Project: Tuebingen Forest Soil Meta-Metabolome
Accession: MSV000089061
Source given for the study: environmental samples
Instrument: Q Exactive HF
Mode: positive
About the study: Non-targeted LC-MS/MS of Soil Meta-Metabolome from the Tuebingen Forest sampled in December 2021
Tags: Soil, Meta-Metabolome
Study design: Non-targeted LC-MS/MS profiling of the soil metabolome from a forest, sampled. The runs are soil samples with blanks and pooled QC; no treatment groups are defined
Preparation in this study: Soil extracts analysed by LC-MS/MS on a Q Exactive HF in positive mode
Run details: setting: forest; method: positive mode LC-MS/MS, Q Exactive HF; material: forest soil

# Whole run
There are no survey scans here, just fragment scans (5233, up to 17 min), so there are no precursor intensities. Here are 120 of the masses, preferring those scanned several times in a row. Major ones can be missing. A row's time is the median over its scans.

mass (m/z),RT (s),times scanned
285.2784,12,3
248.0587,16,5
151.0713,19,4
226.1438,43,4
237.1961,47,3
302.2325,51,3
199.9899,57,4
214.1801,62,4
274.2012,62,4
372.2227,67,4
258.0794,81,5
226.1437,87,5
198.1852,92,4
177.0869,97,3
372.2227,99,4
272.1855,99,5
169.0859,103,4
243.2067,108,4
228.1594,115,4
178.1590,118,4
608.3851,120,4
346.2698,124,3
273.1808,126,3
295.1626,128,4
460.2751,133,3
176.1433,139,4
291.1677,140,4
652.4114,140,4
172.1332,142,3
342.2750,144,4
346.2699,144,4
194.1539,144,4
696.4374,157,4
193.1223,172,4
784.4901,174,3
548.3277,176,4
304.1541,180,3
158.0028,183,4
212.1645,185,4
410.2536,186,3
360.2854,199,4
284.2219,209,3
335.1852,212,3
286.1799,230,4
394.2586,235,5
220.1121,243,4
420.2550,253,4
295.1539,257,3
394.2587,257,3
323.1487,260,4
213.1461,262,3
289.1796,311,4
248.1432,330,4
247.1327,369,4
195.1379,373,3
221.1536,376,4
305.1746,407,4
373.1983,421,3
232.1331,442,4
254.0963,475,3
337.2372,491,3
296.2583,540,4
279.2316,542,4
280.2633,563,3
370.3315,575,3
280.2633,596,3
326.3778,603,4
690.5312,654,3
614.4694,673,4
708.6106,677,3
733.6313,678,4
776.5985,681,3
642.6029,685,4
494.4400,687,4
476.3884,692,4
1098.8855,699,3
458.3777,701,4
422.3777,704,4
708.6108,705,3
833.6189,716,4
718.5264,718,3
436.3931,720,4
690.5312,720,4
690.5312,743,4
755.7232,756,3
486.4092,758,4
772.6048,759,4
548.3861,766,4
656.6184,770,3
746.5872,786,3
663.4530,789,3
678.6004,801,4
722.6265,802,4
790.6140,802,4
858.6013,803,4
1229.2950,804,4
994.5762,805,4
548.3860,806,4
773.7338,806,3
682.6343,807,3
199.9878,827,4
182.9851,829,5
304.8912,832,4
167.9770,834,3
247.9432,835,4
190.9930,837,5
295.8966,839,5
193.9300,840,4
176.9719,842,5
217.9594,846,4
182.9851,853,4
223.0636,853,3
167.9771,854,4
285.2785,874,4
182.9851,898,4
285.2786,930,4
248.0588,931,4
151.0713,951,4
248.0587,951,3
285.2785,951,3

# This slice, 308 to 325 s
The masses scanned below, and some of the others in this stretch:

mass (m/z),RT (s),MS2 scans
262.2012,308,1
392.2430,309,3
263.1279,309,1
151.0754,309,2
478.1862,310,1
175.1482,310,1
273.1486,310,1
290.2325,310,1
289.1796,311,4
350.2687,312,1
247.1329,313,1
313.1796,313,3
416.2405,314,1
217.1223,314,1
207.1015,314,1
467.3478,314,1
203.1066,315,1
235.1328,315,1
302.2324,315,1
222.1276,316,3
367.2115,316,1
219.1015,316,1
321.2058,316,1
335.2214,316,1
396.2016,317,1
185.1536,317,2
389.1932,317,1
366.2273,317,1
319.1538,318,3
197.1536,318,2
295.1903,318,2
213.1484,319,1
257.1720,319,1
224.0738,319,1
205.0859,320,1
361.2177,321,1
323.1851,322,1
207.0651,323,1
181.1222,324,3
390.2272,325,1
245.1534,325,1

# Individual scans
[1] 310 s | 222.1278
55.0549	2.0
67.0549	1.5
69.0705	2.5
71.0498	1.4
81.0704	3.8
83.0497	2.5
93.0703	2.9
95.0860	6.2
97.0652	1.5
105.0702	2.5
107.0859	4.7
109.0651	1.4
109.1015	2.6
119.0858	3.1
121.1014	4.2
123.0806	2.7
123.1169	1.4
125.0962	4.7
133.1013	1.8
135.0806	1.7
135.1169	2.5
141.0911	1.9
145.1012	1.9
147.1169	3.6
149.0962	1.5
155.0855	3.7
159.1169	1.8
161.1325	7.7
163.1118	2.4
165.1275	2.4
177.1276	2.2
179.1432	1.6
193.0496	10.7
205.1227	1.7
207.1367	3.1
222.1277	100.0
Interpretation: Small ions: 155.0855 C12H11+, 93.0703 C7H9+, 81.0704 C6H9+.

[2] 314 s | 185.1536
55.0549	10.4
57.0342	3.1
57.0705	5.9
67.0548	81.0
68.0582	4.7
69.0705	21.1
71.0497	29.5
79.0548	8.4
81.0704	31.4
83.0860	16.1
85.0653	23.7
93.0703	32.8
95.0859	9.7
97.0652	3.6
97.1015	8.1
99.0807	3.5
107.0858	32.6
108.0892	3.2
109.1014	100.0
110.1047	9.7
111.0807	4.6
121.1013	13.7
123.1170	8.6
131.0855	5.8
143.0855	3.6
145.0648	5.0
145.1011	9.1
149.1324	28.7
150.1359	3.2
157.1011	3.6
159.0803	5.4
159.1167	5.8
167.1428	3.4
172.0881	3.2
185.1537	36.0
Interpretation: The ion is C11H21O2+.
Annotated peaks: 55.0549: C4H7+; 57.0705: C4H9+; 67.0548: C5H7+; 69.0705: C5H9+; 71.0497: C4H7O+; 79.0548: C6H7+; 81.0704: C6H9+; 83.0860: C6H11+; 85.0653: C5H9O+; 93.0703: C7H9+; 95.0859: C7H11+ (C4H10O2 lost); 97.1015: C7H13+ (C4H8O2 lost); 107.0858: C8H11+; 109.1014: C8H13+ (C3H8O2 lost); 111.0807: C7H11O+ (C4H10O lost); 123.1170: C9H15+ (C2H6O2 lost); 149.1324: C11H17+ (2 H2O lost); 185.1537: precursor

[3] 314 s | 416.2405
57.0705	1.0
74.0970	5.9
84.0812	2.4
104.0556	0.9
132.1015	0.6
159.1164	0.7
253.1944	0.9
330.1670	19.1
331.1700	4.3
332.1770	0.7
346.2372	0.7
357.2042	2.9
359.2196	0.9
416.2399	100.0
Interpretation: Ion formula probably C22H35NNaO5+.

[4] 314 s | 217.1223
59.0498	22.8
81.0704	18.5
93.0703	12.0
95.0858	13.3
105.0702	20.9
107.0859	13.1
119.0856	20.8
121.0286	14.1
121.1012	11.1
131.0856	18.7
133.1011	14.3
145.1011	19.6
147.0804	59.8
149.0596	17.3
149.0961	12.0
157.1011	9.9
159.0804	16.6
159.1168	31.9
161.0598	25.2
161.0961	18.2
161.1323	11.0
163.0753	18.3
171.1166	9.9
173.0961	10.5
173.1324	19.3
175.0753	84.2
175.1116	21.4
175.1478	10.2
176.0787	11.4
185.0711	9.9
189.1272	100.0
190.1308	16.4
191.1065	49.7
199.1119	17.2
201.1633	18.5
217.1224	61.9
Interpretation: The ion is C14H17O2+.
Annotated peaks: 59.0498: C3H7O+; 81.0704: C6H9+; 93.0703: C7H9+; 95.0858: C7H11+; 105.0702: C8H9+; 107.0859: C8H11+; 119.0856: C9H11+ (C5H6O2 lost); 121.0286: C7H5O2+ (C7H12 lost); 147.0804: C10H11O+ (C4H6O lost); 149.0596: C9H9O2+ (C5H8 lost); 149.0961: C10H13O+ (C4H4O lost); 157.1011: C12H13+ (C2H4O2 lost); 159.0804: C11H11O+ (C3H6O lost); 161.0598: C10H9O2+ (C4H8 lost); 161.0961: C11H13O+ (C3H4O lost); 161.1323: C12H17+ (C2O2 lost); 163.0753: C10H11O2+ (C4H6 lost); 171.1166: C13H15+ (CH2O2 lost); 173.0961: C12H13O+ (C2H4O lost); 173.1324: C13H17+ (CO2 lost); 175.0753: C11H11O2+ (C3H6 lost); 175.1116: C12H15O+ (C2H2O lost); 189.1272: C13H17O+ (CO lost); 191.1065: C12H15O2+ (C2H2 lost); 199.1119: C14H15O+ (H2O lost); 217.1224: precursor

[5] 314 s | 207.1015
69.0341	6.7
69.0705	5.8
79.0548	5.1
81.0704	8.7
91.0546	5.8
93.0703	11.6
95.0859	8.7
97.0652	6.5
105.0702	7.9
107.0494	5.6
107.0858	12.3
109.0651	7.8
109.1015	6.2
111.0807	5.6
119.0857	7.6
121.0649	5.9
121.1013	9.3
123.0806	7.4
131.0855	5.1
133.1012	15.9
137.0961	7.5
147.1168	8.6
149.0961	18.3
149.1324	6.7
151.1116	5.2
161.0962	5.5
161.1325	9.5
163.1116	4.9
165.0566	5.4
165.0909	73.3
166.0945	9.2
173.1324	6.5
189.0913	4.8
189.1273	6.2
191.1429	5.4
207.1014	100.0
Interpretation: The ion is C12H15O3+.
Annotated peaks: 69.0341: C4H5O+; 69.0705: C5H9+; 79.0548: C6H7+; 81.0704: C6H9+; 91.0546: C7H7+; 93.0703: C7H9+; 95.0859: C7H11+; 97.0652: C6H9O+; 105.0702: C8H9+; 107.0494: C7H7O+; 107.0858: C8H11+; 109.0651: C7H9O+ (C5H6O2 lost); 109.1015: C8H13+ (C4H2O3 lost); 111.0807: C7H11O+ (C5H4O2 lost); 119.0857: C9H11+ (C3H4O3 lost); 121.0649: C8H9O+ (C4H6O2 lost); 123.0806: C8H11O+ (C4H4O2 lost); 137.0961: C9H13O+ (C3H2O2 lost); 149.0961: C10H13O+ (C2H2O2 lost); 151.1116: C10H15O+ (C2O2 lost); 161.0962: C11H13O+ (CH2O2 lost); 163.1116: C11H15O+ (CO2 lost); 165.0909: C10H13O2+ (C2H2O lost); 189.0913: C12H13O2+ (H2O lost); 207.1014: precursor

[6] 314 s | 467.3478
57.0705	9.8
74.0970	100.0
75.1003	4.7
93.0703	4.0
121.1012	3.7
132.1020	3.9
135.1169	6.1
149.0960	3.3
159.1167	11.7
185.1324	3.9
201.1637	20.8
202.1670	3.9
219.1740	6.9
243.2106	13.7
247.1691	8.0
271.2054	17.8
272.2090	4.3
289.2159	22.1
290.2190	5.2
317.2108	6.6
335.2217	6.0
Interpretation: Ion formula probably C26H47N2O5+. Another ion of the same compound would help confirm this.
Annotated peaks: 57.0705: C4H9+; 74.0970: C4H12N+; 93.0703: C7H9+; 135.1169: C10H15+; 201.1637: C15H21+; 219.1740: C15H23O+; 243.2106: C18H27+; 247.1691: C16H23O2+; 289.2159: C19H29O2+; 335.2217: C20H31O4+

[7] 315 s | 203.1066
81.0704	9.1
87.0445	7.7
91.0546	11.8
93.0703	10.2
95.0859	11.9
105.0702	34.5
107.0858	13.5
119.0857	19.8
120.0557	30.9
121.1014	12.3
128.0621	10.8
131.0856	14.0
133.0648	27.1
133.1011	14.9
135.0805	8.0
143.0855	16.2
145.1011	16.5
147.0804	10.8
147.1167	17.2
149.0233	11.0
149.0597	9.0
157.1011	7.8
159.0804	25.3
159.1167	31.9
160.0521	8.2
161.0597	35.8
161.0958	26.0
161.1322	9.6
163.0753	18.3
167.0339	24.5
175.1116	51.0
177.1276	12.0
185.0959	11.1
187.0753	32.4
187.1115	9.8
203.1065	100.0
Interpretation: The ion is C13H15O2+.
Annotated peaks: 81.0704: C6H9+; 87.0445: C4H7O2+; 91.0546: C7H7+; 93.0703: C7H9+; 95.0859: C7H11+; 105.0702: C8H9+ (C5H6O2 lost); 107.0858: C8H11+ (C5H4O2 lost); 119.0857: C9H11+ (C4H4O2 lost); 128.0621: C10H8+•; 133.0648: C9H9O+ (C4H6O lost); 135.0805: C9H11O+ (C4H4O lost); 143.0855: C11H11+ (C2H4O2 lost); 147.0804: C10H11O+ (C3H4O lost); 149.0597: C9H9O2+ (C4H6 lost); 157.1011: C12H13+ (CH2O2 lost); 159.0804: C11H11O+ (C2H4O lost); 160.0521: C10H8O2+•; 161.0597: C10H9O2+ (C3H6 lost); 161.0958: C11H13O+ (C2H2O lost); 163.0753: C10H11O2+ (C3H4 lost); 175.1116: C12H15O+ (CO lost); 185.0959: C13H13O+ (H2O lost); 187.0753: C12H11O2+ (CH4 lost); 203.1065: precursor

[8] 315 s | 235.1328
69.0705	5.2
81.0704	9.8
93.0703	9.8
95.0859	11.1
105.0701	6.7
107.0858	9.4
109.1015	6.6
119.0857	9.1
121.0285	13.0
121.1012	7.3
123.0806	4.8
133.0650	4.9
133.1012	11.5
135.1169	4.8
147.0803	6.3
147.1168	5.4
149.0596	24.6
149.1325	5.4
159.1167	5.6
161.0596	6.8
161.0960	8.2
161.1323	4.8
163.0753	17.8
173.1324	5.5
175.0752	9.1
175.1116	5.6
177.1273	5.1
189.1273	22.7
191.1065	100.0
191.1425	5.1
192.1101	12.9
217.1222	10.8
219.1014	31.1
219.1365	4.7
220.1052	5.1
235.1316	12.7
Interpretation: The ion is C14H19O3+.
Annotated peaks: 69.0705: C5H9+; 81.0704: C6H9+; 93.0703: C7H9+; 95.0859: C7H11+; 105.0701: C8H9+; 107.0858: C8H11+; 109.1015: C8H13+; 119.0857: C9H11+; 121.0285: C7H5O2+; 123.0806: C8H11O+; 133.0650: C9H9O+; 135.1169: C10H15+; 147.0803: C10H11O+ (C4H8O2 lost); 149.0596: C9H9O2+ (C5H10O lost); 149.1325: C11H17+ (C3H2O3 lost); 161.0596: C10H9O2+ (C4H10O lost); 161.0960: C11H13O+ (C3H6O2 lost); 161.1323: C12H17+ (C2H2O3 lost); 163.0753: C10H11O2+ (C4H8O lost); 173.1324: C13H17+ (CH2O3 lost); 175.0752: C11H11O2+ (C3H8O lost); 175.1116: C12H15O+ (C2H4O2 lost); 177.1273: C12H17O+ (C2H2O2 lost); 189.1273: C13H17O+ (CH2O2 lost); 191.1065: C12H15O2+ (C2H4O lost); 191.1425: C13H19O+ (CO2 lost); 217.1222: C14H17O2+ (H2O lost); 219.1014: C13H15O3+ (CH4 lost); 235.1316: precursor

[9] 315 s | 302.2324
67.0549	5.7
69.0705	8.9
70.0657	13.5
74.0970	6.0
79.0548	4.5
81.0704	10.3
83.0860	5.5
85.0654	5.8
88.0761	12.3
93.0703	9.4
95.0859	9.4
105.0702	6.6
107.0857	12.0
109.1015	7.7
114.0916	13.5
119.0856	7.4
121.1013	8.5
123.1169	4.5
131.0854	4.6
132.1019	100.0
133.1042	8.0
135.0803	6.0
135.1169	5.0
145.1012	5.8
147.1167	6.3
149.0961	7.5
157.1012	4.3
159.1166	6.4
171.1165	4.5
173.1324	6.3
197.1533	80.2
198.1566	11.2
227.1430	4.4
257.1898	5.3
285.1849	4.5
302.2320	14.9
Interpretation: Tentatively the lipid FA 10:1 ester of triethanolamine (C16H31NO4, [M+H]+).
Annotated peaks: 67.0549: C5H7+; 69.0705: C5H9+; 70.0657: C4H8N+; 74.0970: C4H12N+; 79.0548: C6H7+; 81.0704: C6H9+; 83.0860: C6H11+; 85.0654: C5H9O+; 88.0761: C4H10NO+; 93.0703: C7H9+; 95.0859: C7H11+; 105.0702: C8H9+; 107.0857: C8H11+; 109.1015: C8H13+; 114.0916: C6H12NO+; 119.0856: C9H11+; 123.1169: C9H15+; 132.1019: C6H14NO2+; 135.0803: C9H11O+; 135.1169: C10H15+; 149.0961: C10H13O+; 157.1012: C12H13+; 171.1165: C13H15+; 173.1324: C13H17+; 197.1533: C12H21O2+; 302.2320: precursor

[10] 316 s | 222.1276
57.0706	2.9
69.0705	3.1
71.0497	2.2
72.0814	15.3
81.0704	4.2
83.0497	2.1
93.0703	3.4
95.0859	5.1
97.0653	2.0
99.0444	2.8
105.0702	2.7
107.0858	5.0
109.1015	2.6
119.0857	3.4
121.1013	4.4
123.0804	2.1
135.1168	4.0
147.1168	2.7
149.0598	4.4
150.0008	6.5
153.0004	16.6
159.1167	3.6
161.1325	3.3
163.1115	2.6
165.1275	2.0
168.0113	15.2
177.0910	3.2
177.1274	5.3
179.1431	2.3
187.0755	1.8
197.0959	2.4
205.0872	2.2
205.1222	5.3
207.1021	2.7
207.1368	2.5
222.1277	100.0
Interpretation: Small ions: 95.0859 C7H11+, 93.0703 C7H9+, 81.0704 C6H9+, 72.0814 C4H10N+, 71.0497 C4H7O+, 69.0705 C5H9+.

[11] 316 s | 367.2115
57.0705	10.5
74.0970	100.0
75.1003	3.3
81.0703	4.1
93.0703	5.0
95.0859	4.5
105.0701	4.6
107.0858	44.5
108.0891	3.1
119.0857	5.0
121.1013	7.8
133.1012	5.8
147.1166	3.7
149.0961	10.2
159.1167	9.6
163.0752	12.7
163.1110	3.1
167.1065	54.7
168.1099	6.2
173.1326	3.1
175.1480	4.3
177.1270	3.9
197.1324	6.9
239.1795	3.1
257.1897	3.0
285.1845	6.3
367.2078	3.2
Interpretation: Ion C20H31O6+, likely [M+H]+ of C20H30O6; structure open.
Annotated peaks: 57.0705: C4H9+; 81.0703: C6H9+; 93.0703: C7H9+; 95.0859: C7H11+; 105.0701: C8H9+; 107.0858: C8H11+; 119.0857: C9H11+; 149.0961: C10H13O+; 163.0752: C10H11O2+; 167.1065: C10H15O2+; 175.1480: C13H19+; 197.1324: C15H17+; 285.1845: C19H25O2+; 367.2078: precursor

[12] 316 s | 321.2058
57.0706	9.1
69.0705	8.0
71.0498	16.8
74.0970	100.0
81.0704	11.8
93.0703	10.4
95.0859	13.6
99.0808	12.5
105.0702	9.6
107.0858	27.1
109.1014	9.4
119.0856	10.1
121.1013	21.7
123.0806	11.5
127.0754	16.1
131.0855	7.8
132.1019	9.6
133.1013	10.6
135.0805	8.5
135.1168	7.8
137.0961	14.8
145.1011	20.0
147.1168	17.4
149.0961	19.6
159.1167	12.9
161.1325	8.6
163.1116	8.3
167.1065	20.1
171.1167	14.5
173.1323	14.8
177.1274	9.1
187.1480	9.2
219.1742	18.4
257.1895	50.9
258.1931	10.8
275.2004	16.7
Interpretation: Ion C19H29O4+, likely [M+H]+ of C19H28O4; structure open.
Annotated peaks: 57.0706: C4H9+; 69.0705: C5H9+; 71.0498: C4H7O+; 81.0704: C6H9+; 93.0703: C7H9+; 95.0859: C7H11+; 99.0808: C6H11O+; 105.0702: C8H9+; 107.0858: C8H11+; 109.1014: C8H13+; 119.0856: C9H11+; 123.0806: C8H11O+; 127.0754: C7H11O2+; 135.0805: C9H11O+; 135.1168: C10H15+; 137.0961: C9H13O+; 149.0961: C10H13O+; 161.1325: C12H17+; 163.1116: C11H15O+; 167.1065: C10H15O2+; 171.1167: C13H15+; 173.1323: C13H17+; 177.1274: C12H17O+; 187.1480: C14H19+; 219.1742: C15H23O+; 257.1895: C18H25O+ (CH2O2 + H2O lost); 275.2004: C18H27O2+ (CH2O2 lost)
Possible structures for C19H28O4 [M+H]+ (probability): CC1(C(=O)O)CCCC2(C)C3CCC4(O)CC3(CCC12)CC4=O: 0.10; 3-HYDROXY-4-(SUCCIN-2-YL)-CARYOLANE delta-LACTONE, CC12CCC3C(CC3(C)C)C3(C1)OC(=O)CC(C(=O)O)C3CC2: 0.03; CC1(C(=O)O)CCCC2(C)C3CCC4CC3(CCC12)CC(=O)O4: 0.03; something else: 0.84

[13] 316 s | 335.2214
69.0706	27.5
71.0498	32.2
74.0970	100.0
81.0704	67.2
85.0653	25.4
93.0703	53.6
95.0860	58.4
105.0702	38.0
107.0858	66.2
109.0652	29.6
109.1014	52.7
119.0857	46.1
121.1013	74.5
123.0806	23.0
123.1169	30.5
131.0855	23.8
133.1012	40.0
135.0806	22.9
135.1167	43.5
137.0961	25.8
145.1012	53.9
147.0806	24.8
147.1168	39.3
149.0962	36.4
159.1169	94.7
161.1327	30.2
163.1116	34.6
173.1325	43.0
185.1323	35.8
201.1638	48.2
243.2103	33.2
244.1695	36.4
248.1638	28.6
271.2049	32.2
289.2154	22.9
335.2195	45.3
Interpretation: Ion C20H31O4+, likely [M+H]+ of C20H30O4; structure open.
Annotated peaks: 69.0706: C5H9+; 71.0498: C4H7O+; 81.0704: C6H9+; 85.0653: C5H9O+; 93.0703: C7H9+; 95.0860: C7H11+; 105.0702: C8H9+; 107.0858: C8H11+; 109.0652: C7H9O+; 109.1014: C8H13+; 119.0857: C9H11+; 123.0806: C8H11O+; 123.1169: C9H15+; 135.0806: C9H11O+; 135.1167: C10H15+; 137.0961: C9H13O+; 147.0806: C10H11O+; 149.0962: C10H13O+; 161.1327: C12H17+; 163.1116: C11H15O+; 173.1325: C13H17+; 185.1323: C14H17+; 201.1638: C15H21+; 243.2103: C18H27+ (C2H4O4 lost); 335.2195: precursor

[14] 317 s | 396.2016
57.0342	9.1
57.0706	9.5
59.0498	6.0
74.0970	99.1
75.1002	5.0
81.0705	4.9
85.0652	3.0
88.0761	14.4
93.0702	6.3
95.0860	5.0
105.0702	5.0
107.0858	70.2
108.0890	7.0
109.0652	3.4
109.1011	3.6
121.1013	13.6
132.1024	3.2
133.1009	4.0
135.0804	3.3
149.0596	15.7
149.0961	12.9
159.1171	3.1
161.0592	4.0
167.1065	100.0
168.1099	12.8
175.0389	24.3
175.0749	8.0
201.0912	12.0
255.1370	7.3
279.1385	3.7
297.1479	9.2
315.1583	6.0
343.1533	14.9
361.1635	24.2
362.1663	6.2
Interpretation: The ion is C20H30NO7+.
Annotated peaks: 57.0342: C3H5O+; 57.0706: C4H9+; 59.0498: C3H7O+; 81.0705: C6H9+; 93.0702: C7H9+; 95.0860: C7H11+; 105.0702: C8H9+; 107.0858: C8H11+; 149.0596: C9H9O2+; 149.0961: C10H13O+; 167.1065: C10H15O2+; 175.0389: C10H7O3+; 175.0749: C11H11O2+; 201.0912: C13H13O2+

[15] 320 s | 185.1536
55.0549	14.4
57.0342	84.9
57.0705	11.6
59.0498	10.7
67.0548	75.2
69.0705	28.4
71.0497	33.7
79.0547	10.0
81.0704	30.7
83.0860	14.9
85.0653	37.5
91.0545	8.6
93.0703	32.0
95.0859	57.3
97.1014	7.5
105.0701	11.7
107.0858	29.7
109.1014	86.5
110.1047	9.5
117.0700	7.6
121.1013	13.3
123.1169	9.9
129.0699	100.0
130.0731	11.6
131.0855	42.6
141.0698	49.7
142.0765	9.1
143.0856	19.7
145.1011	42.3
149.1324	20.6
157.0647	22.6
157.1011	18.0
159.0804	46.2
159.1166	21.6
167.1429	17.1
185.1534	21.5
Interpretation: Ion C11H21O2+, likely [M+H]+ of C11H20O2; structure open.
Annotated peaks: 55.0549: C4H7+; 57.0342: C3H5O+; 57.0705: C4H9+; 59.0498: C3H7O+; 67.0548: C5H7+; 69.0705: C5H9+; 71.0497: C4H7O+; 79.0547: C6H7+; 81.0704: C6H9+; 83.0860: C6H11+; 85.0653: C5H9O+; 91.0545: C7H7+; 93.0703: C7H9+; 95.0859: C7H11+ (C4H10O2 lost); 97.1014: C7H13+ (C4H8O2 lost); 105.0701: C8H9+; 107.0858: C8H11+; 109.1014: C8H13+ (C3H8O2 lost); 123.1169: C9H15+ (C2H6O2 lost); 149.1324: C11H17+ (2 H2O lost); 167.1429: C11H19O+ (H2O lost); 185.1534: precursor

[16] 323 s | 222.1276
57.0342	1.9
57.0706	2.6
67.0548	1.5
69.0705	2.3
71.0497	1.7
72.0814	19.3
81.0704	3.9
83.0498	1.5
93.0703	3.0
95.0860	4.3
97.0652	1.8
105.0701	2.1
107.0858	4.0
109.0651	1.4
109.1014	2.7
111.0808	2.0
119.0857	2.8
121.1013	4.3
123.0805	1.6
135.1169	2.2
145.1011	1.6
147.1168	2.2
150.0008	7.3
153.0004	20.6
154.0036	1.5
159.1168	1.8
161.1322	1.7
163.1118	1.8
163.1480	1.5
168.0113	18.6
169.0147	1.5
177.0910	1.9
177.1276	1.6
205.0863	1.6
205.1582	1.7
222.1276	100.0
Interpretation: Small ions: 107.0858 C8H11+, 95.0860 C7H11+, 93.0703 C7H9+, 81.0704 C6H9+, 72.0814 C4H10N+, 71.0497 C4H7O+, 69.0705 C5H9+.

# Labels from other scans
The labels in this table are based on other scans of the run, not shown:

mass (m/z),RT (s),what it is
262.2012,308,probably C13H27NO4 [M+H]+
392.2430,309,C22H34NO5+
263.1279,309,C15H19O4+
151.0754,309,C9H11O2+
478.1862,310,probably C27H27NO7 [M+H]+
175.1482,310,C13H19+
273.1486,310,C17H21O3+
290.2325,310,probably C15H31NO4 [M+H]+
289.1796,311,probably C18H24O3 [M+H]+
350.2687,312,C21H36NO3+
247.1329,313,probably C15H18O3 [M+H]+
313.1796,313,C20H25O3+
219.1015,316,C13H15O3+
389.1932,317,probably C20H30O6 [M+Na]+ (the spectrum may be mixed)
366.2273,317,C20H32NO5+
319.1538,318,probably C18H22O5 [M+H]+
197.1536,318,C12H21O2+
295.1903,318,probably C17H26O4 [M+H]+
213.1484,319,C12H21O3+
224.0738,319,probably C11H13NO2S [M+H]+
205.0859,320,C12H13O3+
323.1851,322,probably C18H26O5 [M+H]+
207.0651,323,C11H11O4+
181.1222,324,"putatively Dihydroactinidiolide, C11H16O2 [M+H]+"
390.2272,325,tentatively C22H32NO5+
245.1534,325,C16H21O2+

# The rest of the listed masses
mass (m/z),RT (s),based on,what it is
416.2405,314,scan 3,tentatively C22H35NNaO5+
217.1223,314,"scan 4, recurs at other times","C14H17O2+ (perhaps background, or a peak's tail)"
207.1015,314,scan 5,C12H15O3+
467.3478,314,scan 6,tentatively C26H47N2O5+
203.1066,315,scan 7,C13H15O2+
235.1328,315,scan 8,C14H19O3+
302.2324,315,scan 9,"tentatively FA 10:1 ester of triethanolamine, C16H31NO4 [M+H]+"
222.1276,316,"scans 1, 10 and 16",not assigned
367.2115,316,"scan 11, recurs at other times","probably C20H30O6 [M+H]+ (perhaps background, or a peak's tail)"
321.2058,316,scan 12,probably C19H28O4 [M+H]+
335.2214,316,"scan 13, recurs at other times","probably C20H30O4 [M+H]+ (perhaps background, or a peak's tail)"
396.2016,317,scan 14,C20H30NO7+
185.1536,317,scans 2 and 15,probably C11H20O2 [M+H]+
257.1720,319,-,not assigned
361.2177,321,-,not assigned